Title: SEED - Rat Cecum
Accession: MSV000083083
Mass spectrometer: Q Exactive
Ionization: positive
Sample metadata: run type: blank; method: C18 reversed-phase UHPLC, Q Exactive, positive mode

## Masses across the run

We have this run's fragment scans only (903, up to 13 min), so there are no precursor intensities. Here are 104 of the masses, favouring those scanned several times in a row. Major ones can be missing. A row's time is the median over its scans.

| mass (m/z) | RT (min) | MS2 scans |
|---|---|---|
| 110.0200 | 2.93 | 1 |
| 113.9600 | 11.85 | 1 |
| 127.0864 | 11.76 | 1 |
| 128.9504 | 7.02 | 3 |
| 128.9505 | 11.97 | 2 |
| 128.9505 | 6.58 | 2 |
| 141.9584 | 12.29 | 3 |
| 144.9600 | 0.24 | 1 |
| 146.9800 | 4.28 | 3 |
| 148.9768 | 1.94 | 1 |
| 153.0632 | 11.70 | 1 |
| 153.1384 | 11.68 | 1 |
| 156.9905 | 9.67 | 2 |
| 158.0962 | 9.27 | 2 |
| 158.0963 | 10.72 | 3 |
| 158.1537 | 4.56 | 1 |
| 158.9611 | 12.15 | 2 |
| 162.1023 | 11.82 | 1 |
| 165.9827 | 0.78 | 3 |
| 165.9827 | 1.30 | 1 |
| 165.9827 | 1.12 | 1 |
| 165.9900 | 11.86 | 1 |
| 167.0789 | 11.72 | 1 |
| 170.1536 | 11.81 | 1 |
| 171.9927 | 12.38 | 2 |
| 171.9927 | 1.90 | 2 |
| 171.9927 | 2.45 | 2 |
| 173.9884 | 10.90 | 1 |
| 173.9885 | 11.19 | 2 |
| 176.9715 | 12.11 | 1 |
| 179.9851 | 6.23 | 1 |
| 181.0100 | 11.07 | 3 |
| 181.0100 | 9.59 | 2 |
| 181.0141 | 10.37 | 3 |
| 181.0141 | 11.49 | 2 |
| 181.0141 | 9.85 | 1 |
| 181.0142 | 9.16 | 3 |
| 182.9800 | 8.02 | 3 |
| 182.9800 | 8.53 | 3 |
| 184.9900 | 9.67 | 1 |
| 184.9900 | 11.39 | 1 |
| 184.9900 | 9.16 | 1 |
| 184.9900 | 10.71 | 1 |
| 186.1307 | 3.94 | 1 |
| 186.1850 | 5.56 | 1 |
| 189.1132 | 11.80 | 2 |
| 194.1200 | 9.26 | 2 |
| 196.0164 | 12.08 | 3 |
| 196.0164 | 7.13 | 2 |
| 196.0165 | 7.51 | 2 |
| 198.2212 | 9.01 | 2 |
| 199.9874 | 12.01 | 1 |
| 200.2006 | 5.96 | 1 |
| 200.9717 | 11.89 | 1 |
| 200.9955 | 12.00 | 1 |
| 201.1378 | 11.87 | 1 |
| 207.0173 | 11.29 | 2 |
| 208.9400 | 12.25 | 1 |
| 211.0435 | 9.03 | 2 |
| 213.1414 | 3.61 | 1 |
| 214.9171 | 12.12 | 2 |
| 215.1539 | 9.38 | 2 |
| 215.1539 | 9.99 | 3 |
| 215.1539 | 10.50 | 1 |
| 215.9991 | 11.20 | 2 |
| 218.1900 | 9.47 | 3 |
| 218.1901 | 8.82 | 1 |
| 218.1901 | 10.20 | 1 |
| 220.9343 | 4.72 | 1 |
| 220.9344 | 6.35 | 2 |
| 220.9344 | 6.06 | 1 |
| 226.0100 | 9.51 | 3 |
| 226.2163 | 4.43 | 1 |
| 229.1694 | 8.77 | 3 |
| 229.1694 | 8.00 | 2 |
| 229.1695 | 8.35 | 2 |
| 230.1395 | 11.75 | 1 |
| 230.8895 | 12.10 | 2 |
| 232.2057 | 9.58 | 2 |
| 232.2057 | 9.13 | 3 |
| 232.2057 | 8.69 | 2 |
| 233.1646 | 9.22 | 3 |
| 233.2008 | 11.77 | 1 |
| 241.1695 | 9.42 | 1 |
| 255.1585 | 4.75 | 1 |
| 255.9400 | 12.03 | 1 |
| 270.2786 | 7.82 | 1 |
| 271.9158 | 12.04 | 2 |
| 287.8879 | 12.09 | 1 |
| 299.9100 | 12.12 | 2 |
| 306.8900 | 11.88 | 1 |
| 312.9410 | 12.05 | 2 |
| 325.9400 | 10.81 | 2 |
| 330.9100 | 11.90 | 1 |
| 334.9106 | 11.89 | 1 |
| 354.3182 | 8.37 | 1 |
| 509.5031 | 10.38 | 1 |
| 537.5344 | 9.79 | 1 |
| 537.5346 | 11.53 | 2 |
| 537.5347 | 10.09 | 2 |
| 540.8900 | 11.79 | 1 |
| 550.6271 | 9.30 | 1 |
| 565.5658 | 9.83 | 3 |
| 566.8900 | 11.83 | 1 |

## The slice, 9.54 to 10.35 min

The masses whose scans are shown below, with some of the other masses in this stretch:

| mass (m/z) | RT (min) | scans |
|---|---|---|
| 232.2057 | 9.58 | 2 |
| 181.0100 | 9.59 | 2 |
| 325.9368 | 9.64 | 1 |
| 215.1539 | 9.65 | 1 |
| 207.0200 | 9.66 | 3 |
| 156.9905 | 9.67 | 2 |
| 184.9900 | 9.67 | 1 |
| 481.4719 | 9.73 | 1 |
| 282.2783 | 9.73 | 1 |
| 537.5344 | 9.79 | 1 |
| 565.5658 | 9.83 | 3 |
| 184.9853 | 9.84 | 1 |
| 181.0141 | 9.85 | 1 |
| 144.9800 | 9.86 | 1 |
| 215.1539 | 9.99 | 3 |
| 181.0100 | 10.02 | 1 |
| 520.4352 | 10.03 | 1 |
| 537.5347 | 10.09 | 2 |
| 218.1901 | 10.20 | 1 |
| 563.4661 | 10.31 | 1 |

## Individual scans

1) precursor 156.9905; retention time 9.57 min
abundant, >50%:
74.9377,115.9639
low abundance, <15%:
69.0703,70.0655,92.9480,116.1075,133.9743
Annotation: Reads as inorganic or metal-containing ion.

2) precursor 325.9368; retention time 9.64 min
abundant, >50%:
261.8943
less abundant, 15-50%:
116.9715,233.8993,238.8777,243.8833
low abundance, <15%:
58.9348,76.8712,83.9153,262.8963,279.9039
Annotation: Reads as inorganic or metal-containing ion.

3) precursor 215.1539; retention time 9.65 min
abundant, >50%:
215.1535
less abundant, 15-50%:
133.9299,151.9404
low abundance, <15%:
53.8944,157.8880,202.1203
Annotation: Tentative composition C14H19N2+. This ion alone may not settle the call.

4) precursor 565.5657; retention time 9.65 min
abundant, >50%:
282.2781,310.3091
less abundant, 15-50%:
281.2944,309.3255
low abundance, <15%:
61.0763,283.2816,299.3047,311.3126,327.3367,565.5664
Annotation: [M+H]+ of C36H72N2O2; probably N-[2-(hexadecanoylamino)ethyl]octadecanamide, CCCCCCCCCCCCCCCCCC(=O)NCCNC(=O)CCCCCCCCCCCCCCC or a near isomer. Class: Fatty Acyls.
Peaks:
- 565.5664 C36H73N2O2+ (precursor)
- 327.3367 C20H43N2O+
- 310.3091 C20H40NO+
- 309.3255 C20H41N2+
- 299.3047 C18H39N2O+
- 282.2781 C18H36NO+
- 281.2944 C18H37N2+

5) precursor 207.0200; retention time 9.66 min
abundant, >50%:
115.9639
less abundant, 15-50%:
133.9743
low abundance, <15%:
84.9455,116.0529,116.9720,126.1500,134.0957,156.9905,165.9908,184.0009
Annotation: Reads as inorganic or metal-containing ion. A better scan would help confirm this.

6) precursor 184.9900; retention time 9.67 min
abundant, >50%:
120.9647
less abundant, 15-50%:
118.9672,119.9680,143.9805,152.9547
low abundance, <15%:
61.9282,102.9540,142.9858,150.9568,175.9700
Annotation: Reads as inorganic or metal-containing ion.

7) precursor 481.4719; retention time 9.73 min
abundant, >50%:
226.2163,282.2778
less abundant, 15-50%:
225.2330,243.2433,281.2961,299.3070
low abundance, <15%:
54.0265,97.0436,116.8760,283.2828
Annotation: Ion C30H61N2O2+, likely [M+H]+ of C30H60N2O2; structure open.
Peaks:
- 282.2778 C18H36NO+
- 281.2961 C18H37N2+
- 243.2433 C14H31N2O+
- 226.2163 C14H28NO+
- 225.2330 C14H29N2+
Structure candidates for C30H60N2O2 [M+H]+, most likely first:
- CCCCCCCCCCCCCCCC(=O)NCCNC(=O)CCCCCCCCCCC (in silico) (0.18)
- none of these (0.82)

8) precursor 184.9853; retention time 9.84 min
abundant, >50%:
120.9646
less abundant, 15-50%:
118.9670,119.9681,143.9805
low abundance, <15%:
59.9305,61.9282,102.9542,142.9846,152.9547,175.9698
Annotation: Reads as inorganic or metal-containing ion.

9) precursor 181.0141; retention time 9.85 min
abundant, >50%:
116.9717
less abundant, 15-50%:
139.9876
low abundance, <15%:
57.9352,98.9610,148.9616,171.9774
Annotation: Reads as inorganic or metal-containing ion.

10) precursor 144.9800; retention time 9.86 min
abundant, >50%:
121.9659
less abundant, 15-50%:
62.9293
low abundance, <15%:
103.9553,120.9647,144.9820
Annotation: Reads as inorganic or metal-containing ion. A better scan would help confirm this.

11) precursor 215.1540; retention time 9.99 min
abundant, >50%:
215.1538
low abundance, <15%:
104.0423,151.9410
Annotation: Tentative composition C14H19N2+. A better scan would help confirm this.

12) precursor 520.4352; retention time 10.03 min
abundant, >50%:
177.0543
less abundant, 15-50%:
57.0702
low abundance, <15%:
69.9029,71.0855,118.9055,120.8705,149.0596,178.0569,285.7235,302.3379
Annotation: Ion C32H58NO4+, likely [M+NH4]+ of C32H54O4; structure open.
Peaks:
- 177.0543 C10H9O3+
- 149.0596 C9H9O2+
- 71.0855 C5H11+
- 57.0702 C4H9+

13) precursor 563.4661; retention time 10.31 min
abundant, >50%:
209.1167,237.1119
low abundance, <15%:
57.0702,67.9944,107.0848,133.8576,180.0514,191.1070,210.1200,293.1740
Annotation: Composition C35H63O5+; not identified further.
Peaks:
- 293.1740 C17H25O4+
- 237.1119 C13H17O4+
- 209.1167 C12H17O3+
- 191.1070 C12H15O2+
- 107.0848 C8H11+
- 57.0702 C4H9+

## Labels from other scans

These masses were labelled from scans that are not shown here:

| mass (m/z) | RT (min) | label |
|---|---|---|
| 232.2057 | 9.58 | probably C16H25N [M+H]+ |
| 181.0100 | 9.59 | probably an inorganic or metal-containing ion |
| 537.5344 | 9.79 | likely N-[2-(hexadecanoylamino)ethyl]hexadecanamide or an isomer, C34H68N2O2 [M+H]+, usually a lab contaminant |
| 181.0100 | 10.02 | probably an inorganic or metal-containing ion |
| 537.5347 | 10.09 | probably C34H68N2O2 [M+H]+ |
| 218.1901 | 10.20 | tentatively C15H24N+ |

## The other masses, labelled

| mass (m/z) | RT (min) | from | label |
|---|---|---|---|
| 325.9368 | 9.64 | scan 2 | probably an inorganic or metal-containing ion |
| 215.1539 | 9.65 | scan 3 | tentatively C14H19N2+ |
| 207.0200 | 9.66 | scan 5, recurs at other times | probably an inorganic or metal-containing ion (perhaps background, or a peak's tail) |
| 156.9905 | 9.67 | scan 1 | probably an inorganic or metal-containing ion |
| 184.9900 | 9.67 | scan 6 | probably an inorganic or metal-containing ion |
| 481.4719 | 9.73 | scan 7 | probably C30H60N2O2 [M+H]+ |
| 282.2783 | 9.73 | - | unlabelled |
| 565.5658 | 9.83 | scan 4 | likely N-[2-(hexadecanoylamino)ethyl]octadecanamide or an isomer, C36H72N2O2 [M+H]+, usually a lab contaminant |
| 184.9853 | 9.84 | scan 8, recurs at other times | probably an inorganic or metal-containing ion (perhaps background, or a peak's tail) |
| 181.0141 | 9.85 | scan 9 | probably an inorganic or metal-containing ion |
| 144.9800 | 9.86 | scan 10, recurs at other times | probably an inorganic or metal-containing ion (perhaps background, or a peak's tail) |
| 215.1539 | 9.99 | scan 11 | tentatively C14H19N2+ |
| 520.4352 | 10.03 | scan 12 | probably C32H54O4 [M+NH4]+ |
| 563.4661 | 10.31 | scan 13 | C35H63O5+ |